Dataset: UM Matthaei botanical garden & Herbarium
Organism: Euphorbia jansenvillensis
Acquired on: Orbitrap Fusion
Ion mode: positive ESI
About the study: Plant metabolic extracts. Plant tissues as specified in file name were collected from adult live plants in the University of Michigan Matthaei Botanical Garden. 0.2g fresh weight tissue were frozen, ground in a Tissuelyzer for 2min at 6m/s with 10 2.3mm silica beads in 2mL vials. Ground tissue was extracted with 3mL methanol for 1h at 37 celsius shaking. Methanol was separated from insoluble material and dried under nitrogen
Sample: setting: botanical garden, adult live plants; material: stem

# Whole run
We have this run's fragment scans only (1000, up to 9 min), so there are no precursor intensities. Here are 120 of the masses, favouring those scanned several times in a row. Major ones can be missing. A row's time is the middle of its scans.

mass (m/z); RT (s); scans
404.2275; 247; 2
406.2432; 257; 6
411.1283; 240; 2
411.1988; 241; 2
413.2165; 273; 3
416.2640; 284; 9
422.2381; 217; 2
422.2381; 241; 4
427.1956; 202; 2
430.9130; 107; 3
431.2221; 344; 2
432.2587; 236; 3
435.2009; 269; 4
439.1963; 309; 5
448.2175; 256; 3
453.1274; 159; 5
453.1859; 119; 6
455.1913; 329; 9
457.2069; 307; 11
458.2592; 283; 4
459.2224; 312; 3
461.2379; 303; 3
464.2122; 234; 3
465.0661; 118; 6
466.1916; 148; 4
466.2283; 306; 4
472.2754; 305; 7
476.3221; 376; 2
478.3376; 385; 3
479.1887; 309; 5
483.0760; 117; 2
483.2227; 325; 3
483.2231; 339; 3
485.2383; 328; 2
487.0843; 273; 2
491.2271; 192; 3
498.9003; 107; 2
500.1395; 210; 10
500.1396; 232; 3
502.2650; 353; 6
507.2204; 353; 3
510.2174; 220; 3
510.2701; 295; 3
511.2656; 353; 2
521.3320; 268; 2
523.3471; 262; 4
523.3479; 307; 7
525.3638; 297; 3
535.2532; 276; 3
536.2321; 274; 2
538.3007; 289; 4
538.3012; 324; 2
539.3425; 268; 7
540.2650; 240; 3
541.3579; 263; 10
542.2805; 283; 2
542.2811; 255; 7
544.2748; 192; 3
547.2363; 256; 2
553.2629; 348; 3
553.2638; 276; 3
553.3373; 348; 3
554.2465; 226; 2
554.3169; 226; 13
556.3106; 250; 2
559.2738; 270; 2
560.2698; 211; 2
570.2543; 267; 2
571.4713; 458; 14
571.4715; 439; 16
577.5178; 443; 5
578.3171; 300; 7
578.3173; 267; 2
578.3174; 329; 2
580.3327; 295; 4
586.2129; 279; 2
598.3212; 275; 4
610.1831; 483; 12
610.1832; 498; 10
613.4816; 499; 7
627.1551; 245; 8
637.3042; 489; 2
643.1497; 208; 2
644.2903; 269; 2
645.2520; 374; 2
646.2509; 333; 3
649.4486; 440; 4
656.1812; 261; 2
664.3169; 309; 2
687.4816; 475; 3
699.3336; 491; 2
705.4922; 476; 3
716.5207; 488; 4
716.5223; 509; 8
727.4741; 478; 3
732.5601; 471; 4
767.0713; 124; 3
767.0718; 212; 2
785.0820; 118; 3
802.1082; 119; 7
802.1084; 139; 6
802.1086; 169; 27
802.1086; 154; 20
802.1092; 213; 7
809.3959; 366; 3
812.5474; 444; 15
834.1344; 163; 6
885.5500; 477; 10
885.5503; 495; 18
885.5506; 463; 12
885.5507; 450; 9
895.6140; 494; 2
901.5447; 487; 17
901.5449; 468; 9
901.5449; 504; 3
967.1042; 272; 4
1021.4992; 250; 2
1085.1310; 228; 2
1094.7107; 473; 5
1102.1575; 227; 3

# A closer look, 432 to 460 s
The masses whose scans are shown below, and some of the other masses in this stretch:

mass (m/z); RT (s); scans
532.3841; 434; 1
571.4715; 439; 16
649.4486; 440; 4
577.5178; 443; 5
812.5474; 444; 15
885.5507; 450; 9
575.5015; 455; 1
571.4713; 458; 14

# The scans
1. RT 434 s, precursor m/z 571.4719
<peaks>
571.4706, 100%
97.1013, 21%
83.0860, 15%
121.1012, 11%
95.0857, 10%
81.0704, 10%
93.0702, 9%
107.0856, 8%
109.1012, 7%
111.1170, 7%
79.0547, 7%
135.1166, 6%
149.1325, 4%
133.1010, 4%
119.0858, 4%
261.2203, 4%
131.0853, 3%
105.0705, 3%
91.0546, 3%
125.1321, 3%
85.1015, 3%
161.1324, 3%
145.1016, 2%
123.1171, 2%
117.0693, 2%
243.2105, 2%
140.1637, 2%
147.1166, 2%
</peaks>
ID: Ion formula C37H63O4+; adduct and structure open. Likely class: Glycerolipids.
Fragment ions: 79.0547 C6H7+ | 81.0704 C6H9+ | 83.0860 C6H11+ | 85.1015 C6H13+ | 91.0546 C7H7+ | 93.0702 C7H9+ | 95.0857 C7H11+ | 97.1013 C7H13+ | 105.0705 C8H9+ | 107.0856 C8H11+ | 109.1012 C8H13+ | 111.1170 C8H15+ | 117.0693 C9H9+ | 119.0858 C9H11+ | 121.1012 C9H13+ | 123.1171 C9H15+ | 125.1321 C9H17+ | 131.0853 C10H11+ | 133.1010 C10H13+ | 135.1166 C10H15+ | 145.1016 C11H13+ | 147.1166 C11H15+ | 149.1325 C11H17+ | 161.1324 C12H17+ | 243.2105 C18H27+ | 261.2203 C18H29O+ | 571.4706 C37H63O4+ precursor

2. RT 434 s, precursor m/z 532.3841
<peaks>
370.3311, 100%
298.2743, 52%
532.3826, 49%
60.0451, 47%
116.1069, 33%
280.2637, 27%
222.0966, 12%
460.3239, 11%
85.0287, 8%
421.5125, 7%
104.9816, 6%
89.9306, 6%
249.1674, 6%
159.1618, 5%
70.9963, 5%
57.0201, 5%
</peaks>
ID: Ion formula probably C28H54NO8+.
Fragment ions: 60.0451 C2H6NO+ | 85.0287 C4H5O2+ | 104.9816 C2HO5+ | 116.1069 C6H14NO+ | 222.0966 C8H16NO6+ | 280.2637 C18H34NO+ | 298.2743 C18H36NO2+ | 370.3311 C22H44NO3+ loss of C6H10O5 | 532.3826 C28H54NO8+ precursor

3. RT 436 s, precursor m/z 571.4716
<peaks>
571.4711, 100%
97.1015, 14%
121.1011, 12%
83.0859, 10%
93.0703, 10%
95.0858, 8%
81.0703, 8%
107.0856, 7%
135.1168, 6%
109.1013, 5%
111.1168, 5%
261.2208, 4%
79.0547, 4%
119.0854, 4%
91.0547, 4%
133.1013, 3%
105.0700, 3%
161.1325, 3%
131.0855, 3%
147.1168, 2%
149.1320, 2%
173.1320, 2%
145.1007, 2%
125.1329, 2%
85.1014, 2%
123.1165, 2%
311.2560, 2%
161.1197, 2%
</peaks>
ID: Ion formula C37H63O4+; adduct and structure open. Likely class: Glycerolipids.
Fragment ions: 79.0547 C6H7+ | 81.0703 C6H9+ | 83.0859 C6H11+ | 85.1014 C6H13+ | 91.0547 C7H7+ | 93.0703 C7H9+ | 95.0858 C7H11+ | 97.1015 C7H13+ | 105.0700 C8H9+ | 107.0856 C8H11+ | 109.1013 C8H13+ | 111.1168 C8H15+ | 119.0854 C9H11+ | 121.1011 C9H13+ | 123.1165 C9H15+ | 125.1329 C9H17+ | 131.0855 C10H11+ | 133.1013 C10H13+ | 135.1168 C10H15+ | 145.1007 C11H13+ | 147.1168 C11H15+ | 149.1320 C11H17+ | 161.1325 C12H17+ | 173.1320 C13H17+ | 261.2208 C18H29O+ | 571.4711 C37H63O4+ precursor

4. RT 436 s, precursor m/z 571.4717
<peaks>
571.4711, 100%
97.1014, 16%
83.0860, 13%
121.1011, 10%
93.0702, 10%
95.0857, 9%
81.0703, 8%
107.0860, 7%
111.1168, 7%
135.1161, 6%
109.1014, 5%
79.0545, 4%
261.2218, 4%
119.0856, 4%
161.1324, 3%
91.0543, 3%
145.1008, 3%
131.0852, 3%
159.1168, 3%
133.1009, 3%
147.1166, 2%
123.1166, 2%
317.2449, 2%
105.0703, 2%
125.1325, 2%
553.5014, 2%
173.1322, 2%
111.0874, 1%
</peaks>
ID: Ion formula C37H63O4+; adduct and structure open. Likely class: Glycerolipids.
Fragment ions: 79.0545 C6H7+ | 81.0703 C6H9+ | 83.0860 C6H11+ | 91.0543 C7H7+ | 93.0702 C7H9+ | 95.0857 C7H11+ | 97.1014 C7H13+ | 105.0703 C8H9+ | 107.0860 C8H11+ | 109.1014 C8H13+ | 111.1168 C8H15+ | 119.0856 C9H11+ | 121.1011 C9H13+ | 123.1166 C9H15+ | 125.1325 C9H17+ | 131.0852 C10H11+ | 133.1009 C10H13+ | 135.1161 C10H15+ | 145.1008 C11H13+ | 147.1166 C11H15+ | 159.1168 C12H15+ | 161.1324 C12H17+ | 173.1322 C13H17+ | 261.2218 C18H29O+ | 571.4711 C37H63O4+ precursor

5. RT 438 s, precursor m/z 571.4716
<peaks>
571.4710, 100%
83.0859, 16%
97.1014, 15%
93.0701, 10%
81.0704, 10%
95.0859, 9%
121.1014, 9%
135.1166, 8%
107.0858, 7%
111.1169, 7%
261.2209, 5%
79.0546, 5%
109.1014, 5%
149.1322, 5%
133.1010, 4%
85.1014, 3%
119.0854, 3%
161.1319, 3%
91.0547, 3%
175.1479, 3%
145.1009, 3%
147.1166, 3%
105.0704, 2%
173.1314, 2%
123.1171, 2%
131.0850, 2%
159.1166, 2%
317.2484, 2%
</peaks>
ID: Ion formula C37H63O4+; adduct and structure open. Likely class: Glycerolipids.
Fragment ions: 79.0546 C6H7+ | 81.0704 C6H9+ | 83.0859 C6H11+ | 85.1014 C6H13+ | 91.0547 C7H7+ | 93.0701 C7H9+ | 95.0859 C7H11+ | 97.1014 C7H13+ | 105.0704 C8H9+ | 107.0858 C8H11+ | 109.1014 C8H13+ | 111.1169 C8H15+ | 119.0854 C9H11+ | 121.1014 C9H13+ | 123.1171 C9H15+ | 131.0850 C10H11+ | 133.1010 C10H13+ | 135.1166 C10H15+ | 145.1009 C11H13+ | 147.1166 C11H15+ | 149.1322 C11H17+ | 159.1166 C12H15+ | 161.1319 C12H17+ | 175.1479 C13H19+ | 261.2209 C18H29O+ | 317.2484 C21H33O2+ | 571.4710 C37H63O4+ precursor

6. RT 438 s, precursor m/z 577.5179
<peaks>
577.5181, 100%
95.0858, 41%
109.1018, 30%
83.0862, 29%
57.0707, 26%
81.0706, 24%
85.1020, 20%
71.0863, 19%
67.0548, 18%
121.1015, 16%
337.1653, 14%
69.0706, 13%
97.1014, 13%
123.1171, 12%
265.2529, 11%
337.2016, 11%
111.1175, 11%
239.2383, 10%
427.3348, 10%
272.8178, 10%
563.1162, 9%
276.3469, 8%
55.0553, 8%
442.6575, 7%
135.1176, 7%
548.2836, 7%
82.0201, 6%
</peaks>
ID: Ion formula probably C37H69O4+.
Fragment ions: 57.0707 C4H9+ | 67.0548 C5H7+ | 69.0706 C5H9+ | 71.0863 C5H11+ | 81.0706 C6H9+ | 83.0862 C6H11+ | 85.1020 C6H13+ | 95.0858 C7H11+ | 97.1014 C7H13+ | 109.1018 C8H13+ | 111.1175 C8H15+ | 121.1015 C9H13+ | 123.1171 C9H15+ | 135.1176 C10H15+ | 265.2529 C18H33O+ | 577.5181 C37H69O4+ precursor

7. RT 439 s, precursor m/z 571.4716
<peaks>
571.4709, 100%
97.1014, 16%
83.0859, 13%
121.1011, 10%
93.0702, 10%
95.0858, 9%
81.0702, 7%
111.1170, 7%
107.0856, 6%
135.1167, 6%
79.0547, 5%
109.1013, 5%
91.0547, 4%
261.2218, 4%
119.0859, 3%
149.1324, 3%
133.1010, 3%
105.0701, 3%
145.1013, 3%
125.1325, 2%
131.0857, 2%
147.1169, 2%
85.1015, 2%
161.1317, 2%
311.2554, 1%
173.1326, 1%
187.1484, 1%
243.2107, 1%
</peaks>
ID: Ion formula C37H63O4+; adduct and structure open.
Fragment ions: 79.0547 C6H7+ | 81.0702 C6H9+ | 83.0859 C6H11+ | 85.1015 C6H13+ | 91.0547 C7H7+ | 93.0702 C7H9+ | 95.0858 C7H11+ | 97.1014 C7H13+ | 105.0701 C8H9+ | 107.0856 C8H11+ | 109.1013 C8H13+ | 111.1170 C8H15+ | 119.0859 C9H11+ | 121.1011 C9H13+ | 125.1325 C9H17+ | 131.0857 C10H11+ | 133.1010 C10H13+ | 135.1167 C10H15+ | 145.1013 C11H13+ | 147.1169 C11H15+ | 149.1324 C11H17+ | 161.1317 C12H17+ | 173.1326 C13H17+ | 187.1484 C14H19+ | 243.2107 C18H27+ | 261.2218 C18H29O+ | 571.4709 C37H63O4+ precursor

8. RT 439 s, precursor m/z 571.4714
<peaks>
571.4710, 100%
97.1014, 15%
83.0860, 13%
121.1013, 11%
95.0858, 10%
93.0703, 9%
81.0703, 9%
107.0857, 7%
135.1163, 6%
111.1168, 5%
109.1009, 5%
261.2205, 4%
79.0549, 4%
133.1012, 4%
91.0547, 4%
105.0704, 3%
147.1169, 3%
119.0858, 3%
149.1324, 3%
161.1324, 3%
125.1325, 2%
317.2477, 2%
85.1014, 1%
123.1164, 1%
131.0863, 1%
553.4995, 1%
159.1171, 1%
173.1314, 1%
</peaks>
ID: Ion formula C37H63O4+; adduct and structure open. Likely class: Glycerolipids.
Fragment ions: 79.0549 C6H7+ | 81.0703 C6H9+ | 83.0860 C6H11+ | 85.1014 C6H13+ | 91.0547 C7H7+ | 93.0703 C7H9+ | 95.0858 C7H11+ | 97.1014 C7H13+ | 105.0704 C8H9+ | 107.0857 C8H11+ | 109.1009 C8H13+ | 111.1168 C8H15+ | 119.0858 C9H11+ | 121.1013 C9H13+ | 123.1164 C9H15+ | 125.1325 C9H17+ | 131.0863 C10H11+ | 133.1012 C10H13+ | 135.1163 C10H15+ | 147.1169 C11H15+ | 149.1324 C11H17+ | 159.1171 C12H15+ | 161.1324 C12H17+ | 261.2205 C18H29O+ | 317.2477 C21H33O2+ | 571.4710 C37H63O4+ precursor

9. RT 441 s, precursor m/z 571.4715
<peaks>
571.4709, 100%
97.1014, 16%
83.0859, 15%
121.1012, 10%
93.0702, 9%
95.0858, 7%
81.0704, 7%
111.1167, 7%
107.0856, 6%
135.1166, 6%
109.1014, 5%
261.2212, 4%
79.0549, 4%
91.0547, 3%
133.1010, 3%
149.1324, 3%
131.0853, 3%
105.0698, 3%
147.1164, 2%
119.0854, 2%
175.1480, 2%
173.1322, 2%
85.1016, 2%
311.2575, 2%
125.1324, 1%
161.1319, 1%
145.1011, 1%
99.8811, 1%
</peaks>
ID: Ion formula C37H63O4+; adduct and structure open.
Fragment ions: 79.0549 C6H7+ | 81.0704 C6H9+ | 83.0859 C6H11+ | 85.1016 C6H13+ | 91.0547 C7H7+ | 93.0702 C7H9+ | 95.0858 C7H11+ | 97.1014 C7H13+ | 105.0698 C8H9+ | 107.0856 C8H11+ | 109.1014 C8H13+ | 111.1167 C8H15+ | 119.0854 C9H11+ | 121.1012 C9H13+ | 125.1324 C9H17+ | 131.0853 C10H11+ | 133.1010 C10H13+ | 135.1166 C10H15+ | 145.1011 C11H13+ | 147.1164 C11H15+ | 149.1324 C11H17+ | 161.1319 C12H17+ | 173.1322 C13H17+ | 175.1480 C13H19+ | 261.2212 C18H29O+ | 311.2575 C19H35O3+ | 571.4709 C37H63O4+ precursor

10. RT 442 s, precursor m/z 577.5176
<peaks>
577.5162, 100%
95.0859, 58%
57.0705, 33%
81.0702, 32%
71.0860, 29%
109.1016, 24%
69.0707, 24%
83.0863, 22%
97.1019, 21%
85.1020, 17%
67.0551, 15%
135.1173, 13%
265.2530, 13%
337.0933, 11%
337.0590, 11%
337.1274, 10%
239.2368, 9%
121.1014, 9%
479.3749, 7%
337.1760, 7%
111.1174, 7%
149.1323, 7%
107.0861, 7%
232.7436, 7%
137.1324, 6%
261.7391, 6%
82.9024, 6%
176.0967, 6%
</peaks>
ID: Ion formula probably C37H69O4+.
Fragment ions: 57.0705 C4H9+ | 67.0551 C5H7+ | 69.0707 C5H9+ | 71.0860 C5H11+ | 81.0702 C6H9+ | 83.0863 C6H11+ | 85.1020 C6H13+ | 95.0859 C7H11+ | 97.1019 C7H13+ | 107.0861 C8H11+ | 109.1016 C8H13+ | 111.1174 C8H15+ | 121.1014 C9H13+ | 135.1173 C10H15+ | 137.1324 C10H17+ | 149.1323 C11H17+ | 239.2368 C16H31O+ | 265.2530 C18H33O+ | 577.5162 C37H69O4+ precursor

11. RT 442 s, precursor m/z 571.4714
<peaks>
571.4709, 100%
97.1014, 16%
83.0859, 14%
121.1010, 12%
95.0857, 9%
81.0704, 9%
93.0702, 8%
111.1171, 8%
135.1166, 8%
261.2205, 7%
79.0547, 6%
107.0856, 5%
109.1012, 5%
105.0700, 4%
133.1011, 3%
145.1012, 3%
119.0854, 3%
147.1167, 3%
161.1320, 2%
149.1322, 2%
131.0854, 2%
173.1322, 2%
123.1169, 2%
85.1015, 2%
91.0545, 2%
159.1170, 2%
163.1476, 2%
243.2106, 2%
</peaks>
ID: Ion formula C37H63O4+; adduct and structure open. Likely class: Glycerolipids.
Fragment ions: 79.0547 C6H7+ | 81.0704 C6H9+ | 83.0859 C6H11+ | 85.1015 C6H13+ | 91.0545 C7H7+ | 93.0702 C7H9+ | 95.0857 C7H11+ | 97.1014 C7H13+ | 105.0700 C8H9+ | 107.0856 C8H11+ | 109.1012 C8H13+ | 111.1171 C8H15+ | 119.0854 C9H11+ | 121.1010 C9H13+ | 123.1169 C9H15+ | 131.0854 C10H11+ | 133.1011 C10H13+ | 135.1166 C10H15+ | 145.1012 C11H13+ | 147.1167 C11H15+ | 149.1322 C11H17+ | 159.1170 C12H15+ | 161.1320 C12H17+ | 163.1476 C12H19+ | 173.1322 C13H17+ | 243.2106 C18H27+ | 261.2205 C18H29O+ | 571.4709 C37H63O4+ precursor

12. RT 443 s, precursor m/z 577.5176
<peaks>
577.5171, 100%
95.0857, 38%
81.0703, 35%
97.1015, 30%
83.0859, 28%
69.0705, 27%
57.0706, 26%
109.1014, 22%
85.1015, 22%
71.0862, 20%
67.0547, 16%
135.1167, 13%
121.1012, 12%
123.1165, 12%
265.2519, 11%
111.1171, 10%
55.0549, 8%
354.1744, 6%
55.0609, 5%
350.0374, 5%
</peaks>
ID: C37H69O4+; most likely C37H70O5 as [M+H-H2O]+. No structure assigned. Likely class: Glycerolipids.
Fragment ions: 55.0549 C4H7+ | 57.0706 C4H9+ | 67.0547 C5H7+ | 69.0705 C5H9+ | 71.0862 C5H11+ | 81.0703 C6H9+ | 83.0859 C6H11+ | 85.1015 C6H13+ | 95.0857 C7H11+ | 97.1015 C7H13+ | 109.1014 C8H13+ | 111.1171 C8H15+ | 121.1012 C9H13+ | 123.1165 C9H15+ | 135.1167 C10H15+ | 265.2519 C18H33O+ | 577.5171 C37H69O4+ precursor

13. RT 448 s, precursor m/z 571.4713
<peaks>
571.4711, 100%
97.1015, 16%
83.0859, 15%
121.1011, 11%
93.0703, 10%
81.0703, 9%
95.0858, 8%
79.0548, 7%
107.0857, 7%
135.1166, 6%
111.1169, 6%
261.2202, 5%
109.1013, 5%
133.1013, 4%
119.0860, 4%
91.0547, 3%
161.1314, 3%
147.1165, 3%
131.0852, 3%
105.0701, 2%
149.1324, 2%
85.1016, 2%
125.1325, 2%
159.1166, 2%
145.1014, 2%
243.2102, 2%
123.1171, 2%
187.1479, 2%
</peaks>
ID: Ion formula C37H63O4+; adduct and structure open. Likely class: Glycerolipids.
Fragment ions: 79.0548 C6H7+ | 81.0703 C6H9+ | 83.0859 C6H11+ | 85.1016 C6H13+ | 91.0547 C7H7+ | 93.0703 C7H9+ | 95.0858 C7H11+ | 97.1015 C7H13+ | 105.0701 C8H9+ | 107.0857 C8H11+ | 109.1013 C8H13+ | 111.1169 C8H15+ | 119.0860 C9H11+ | 121.1011 C9H13+ | 123.1171 C9H15+ | 125.1325 C9H17+ | 131.0852 C10H11+ | 133.1013 C10H13+ | 135.1166 C10H15+ | 145.1014 C11H13+ | 147.1165 C11H15+ | 149.1324 C11H17+ | 159.1166 C12H15+ | 187.1479 C14H19+ | 243.2102 C18H27+ | 261.2202 C18H29O+ | 571.4711 C37H63O4+ precursor

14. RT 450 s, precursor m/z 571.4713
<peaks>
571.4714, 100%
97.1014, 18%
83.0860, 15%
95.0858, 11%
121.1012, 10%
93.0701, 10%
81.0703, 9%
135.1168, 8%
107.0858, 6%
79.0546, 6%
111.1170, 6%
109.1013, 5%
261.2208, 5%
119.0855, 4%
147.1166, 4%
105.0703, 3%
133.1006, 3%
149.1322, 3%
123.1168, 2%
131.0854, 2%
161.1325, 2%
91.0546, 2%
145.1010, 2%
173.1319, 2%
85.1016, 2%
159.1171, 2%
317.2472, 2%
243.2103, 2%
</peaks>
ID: Ion formula C37H63O4+; adduct and structure open. Likely class: Glycerolipids.
Fragment ions: 79.0546 C6H7+ | 81.0703 C6H9+ | 83.0860 C6H11+ | 85.1016 C6H13+ | 91.0546 C7H7+ | 93.0701 C7H9+ | 95.0858 C7H11+ | 97.1014 C7H13+ | 105.0703 C8H9+ | 107.0858 C8H11+ | 109.1013 C8H13+ | 111.1170 C8H15+ | 119.0855 C9H11+ | 121.1012 C9H13+ | 123.1168 C9H15+ | 131.0854 C10H11+ | 133.1006 C10H13+ | 135.1168 C10H15+ | 145.1010 C11H13+ | 147.1166 C11H15+ | 149.1322 C11H17+ | 159.1171 C12H15+ | 161.1325 C12H17+ | 173.1319 C13H17+ | 243.2103 C18H27+ | 261.2208 C18H29O+ | 317.2472 C21H33O2+ | 571.4714 C37H63O4+ precursor

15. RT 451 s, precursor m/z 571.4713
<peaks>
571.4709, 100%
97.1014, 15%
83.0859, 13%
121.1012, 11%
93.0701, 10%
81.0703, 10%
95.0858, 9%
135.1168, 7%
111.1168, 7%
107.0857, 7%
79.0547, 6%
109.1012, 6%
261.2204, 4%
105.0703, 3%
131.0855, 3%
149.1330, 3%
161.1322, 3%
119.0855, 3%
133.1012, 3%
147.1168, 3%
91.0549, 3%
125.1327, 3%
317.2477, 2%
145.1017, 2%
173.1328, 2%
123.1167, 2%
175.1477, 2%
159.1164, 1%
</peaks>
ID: Ion formula C37H63O4+; adduct and structure open.
Fragment ions: 79.0547 C6H7+ | 81.0703 C6H9+ | 83.0859 C6H11+ | 91.0549 C7H7+ | 93.0701 C7H9+ | 95.0858 C7H11+ | 97.1014 C7H13+ | 105.0703 C8H9+ | 107.0857 C8H11+ | 109.1012 C8H13+ | 111.1168 C8H15+ | 119.0855 C9H11+ | 121.1012 C9H13+ | 123.1167 C9H15+ | 125.1327 C9H17+ | 131.0855 C10H11+ | 133.1012 C10H13+ | 135.1168 C10H15+ | 145.1017 C11H13+ | 147.1168 C11H15+ | 149.1330 C11H17+ | 159.1164 C12H15+ | 161.1322 C12H17+ | 173.1328 C13H17+ | 175.1477 C13H19+ | 261.2204 C18H29O+ | 317.2477 C21H33O2+ | 571.4709 C37H63O4+ precursor

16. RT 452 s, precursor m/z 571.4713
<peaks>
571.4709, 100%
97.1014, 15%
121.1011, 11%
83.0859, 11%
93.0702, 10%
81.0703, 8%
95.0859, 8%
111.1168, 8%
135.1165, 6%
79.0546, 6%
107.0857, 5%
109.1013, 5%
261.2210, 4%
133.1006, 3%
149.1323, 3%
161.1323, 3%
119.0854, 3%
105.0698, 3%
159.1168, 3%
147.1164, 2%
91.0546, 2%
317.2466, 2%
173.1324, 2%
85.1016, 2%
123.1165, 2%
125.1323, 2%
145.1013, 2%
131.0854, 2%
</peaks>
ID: Ion formula C37H63O4+; adduct and structure open. Likely class: Glycerolipids.
Fragment ions: 79.0546 C6H7+ | 81.0703 C6H9+ | 83.0859 C6H11+ | 85.1016 C6H13+ | 91.0546 C7H7+ | 93.0702 C7H9+ | 95.0859 C7H11+ | 97.1014 C7H13+ | 105.0698 C8H9+ | 107.0857 C8H11+ | 109.1013 C8H13+ | 111.1168 C8H15+ | 119.0854 C9H11+ | 121.1011 C9H13+ | 123.1165 C9H15+ | 125.1323 C9H17+ | 131.0854 C10H11+ | 133.1006 C10H13+ | 135.1165 C10H15+ | 145.1013 C11H13+ | 147.1164 C11H15+ | 149.1323 C11H17+ | 159.1168 C12H15+ | 161.1323 C12H17+ | 173.1324 C13H17+ | 261.2210 C18H29O+ | 317.2466 C21H33O2+ | 571.4709 C37H63O4+ precursor

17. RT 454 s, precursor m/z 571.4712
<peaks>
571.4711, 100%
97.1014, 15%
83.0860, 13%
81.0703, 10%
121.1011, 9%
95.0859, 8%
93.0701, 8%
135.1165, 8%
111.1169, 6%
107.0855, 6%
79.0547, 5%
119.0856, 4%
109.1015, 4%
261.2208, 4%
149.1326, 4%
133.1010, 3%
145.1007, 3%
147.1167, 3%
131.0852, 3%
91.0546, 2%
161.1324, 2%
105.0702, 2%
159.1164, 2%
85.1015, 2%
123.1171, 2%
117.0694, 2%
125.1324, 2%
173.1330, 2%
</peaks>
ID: Ion formula C37H63O4+; adduct and structure open. Likely class: Glycerolipids.
Fragment ions: 79.0547 C6H7+ | 81.0703 C6H9+ | 83.0860 C6H11+ | 85.1015 C6H13+ | 91.0546 C7H7+ | 93.0701 C7H9+ | 95.0859 C7H11+ | 97.1014 C7H13+ | 105.0702 C8H9+ | 107.0855 C8H11+ | 109.1015 C8H13+ | 111.1169 C8H15+ | 117.0694 C9H9+ | 119.0856 C9H11+ | 121.1011 C9H13+ | 123.1171 C9H15+ | 125.1324 C9H17+ | 131.0852 C10H11+ | 133.1010 C10H13+ | 135.1165 C10H15+ | 145.1007 C11H13+ | 147.1167 C11H15+ | 149.1326 C11H17+ | 159.1164 C12H15+ | 161.1324 C12H17+ | 173.1330 C13H17+ | 261.2208 C18H29O+ | 571.4711 C37H63O4+ precursor

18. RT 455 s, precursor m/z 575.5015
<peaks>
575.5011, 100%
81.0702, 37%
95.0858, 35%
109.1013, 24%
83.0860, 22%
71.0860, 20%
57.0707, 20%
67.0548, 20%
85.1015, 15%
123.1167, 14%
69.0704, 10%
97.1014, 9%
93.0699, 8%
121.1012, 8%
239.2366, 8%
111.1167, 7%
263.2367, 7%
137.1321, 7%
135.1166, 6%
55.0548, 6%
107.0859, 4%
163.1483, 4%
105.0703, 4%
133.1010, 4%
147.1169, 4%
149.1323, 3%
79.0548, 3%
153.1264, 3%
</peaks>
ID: C37H67O4+; most likely C37H68O5 as [M+H-H2O]+. No structure assigned.
Fragment ions: 55.0548 C4H7+ | 57.0707 C4H9+ | 67.0548 C5H7+ | 69.0704 C5H9+ | 71.0860 C5H11+ | 79.0548 C6H7+ | 81.0702 C6H9+ | 83.0860 C6H11+ | 85.1015 C6H13+ | 93.0699 C7H9+ | 95.0858 C7H11+ | 97.1014 C7H13+ | 105.0703 C8H9+ | 107.0859 C8H11+ | 109.1013 C8H13+ | 111.1167 C8H15+ | 121.1012 C9H13+ | 123.1167 C9H15+ | 133.1010 C10H13+ | 135.1166 C10H15+ | 137.1321 C10H17+ | 147.1169 C11H15+ | 149.1323 C11H17+ | 153.1264 C10H17O+ | 163.1483 C12H19+ | 239.2366 C16H31O+ | 263.2367 C18H31O+ | 575.5011 C37H67O4+ precursor

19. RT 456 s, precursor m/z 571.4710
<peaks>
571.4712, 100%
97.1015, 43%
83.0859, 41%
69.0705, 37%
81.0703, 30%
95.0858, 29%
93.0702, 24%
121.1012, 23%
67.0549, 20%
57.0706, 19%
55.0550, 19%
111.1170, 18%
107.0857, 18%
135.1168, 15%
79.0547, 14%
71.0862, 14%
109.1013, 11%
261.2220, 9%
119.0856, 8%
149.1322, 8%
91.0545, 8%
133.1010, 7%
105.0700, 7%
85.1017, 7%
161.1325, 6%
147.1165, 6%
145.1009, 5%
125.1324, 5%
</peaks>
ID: Ion formula probably C37H63O4+.
Fragment ions: 55.0550 C4H7+ | 57.0706 C4H9+ | 67.0549 C5H7+ | 69.0705 C5H9+ | 71.0862 C5H11+ | 79.0547 C6H7+ | 81.0703 C6H9+ | 83.0859 C6H11+ | 85.1017 C6H13+ | 91.0545 C7H7+ | 93.0702 C7H9+ | 95.0858 C7H11+ | 97.1015 C7H13+ | 105.0700 C8H9+ | 107.0857 C8H11+ | 109.1013 C8H13+ | 111.1170 C8H15+ | 119.0856 C9H11+ | 121.1012 C9H13+ | 125.1324 C9H17+ | 133.1010 C10H13+ | 135.1168 C10H15+ | 145.1009 C11H13+ | 147.1165 C11H15+ | 149.1322 C11H17+ | 161.1325 C12H17+ | 261.2220 C18H29O+ | 571.4712 C37H63O4+ precursor

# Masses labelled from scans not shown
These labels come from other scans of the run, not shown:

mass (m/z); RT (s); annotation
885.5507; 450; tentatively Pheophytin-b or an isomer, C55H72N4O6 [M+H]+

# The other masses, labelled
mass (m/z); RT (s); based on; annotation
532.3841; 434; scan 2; tentatively C28H54NO8+
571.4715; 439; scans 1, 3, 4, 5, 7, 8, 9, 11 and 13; C37H63O4+
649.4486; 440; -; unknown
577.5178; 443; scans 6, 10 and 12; probably C37H70O5 [M+H-H2O]+
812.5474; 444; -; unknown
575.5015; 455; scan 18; probably C37H68O5 [M+H-H2O]+
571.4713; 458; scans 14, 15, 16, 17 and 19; C37H63O4+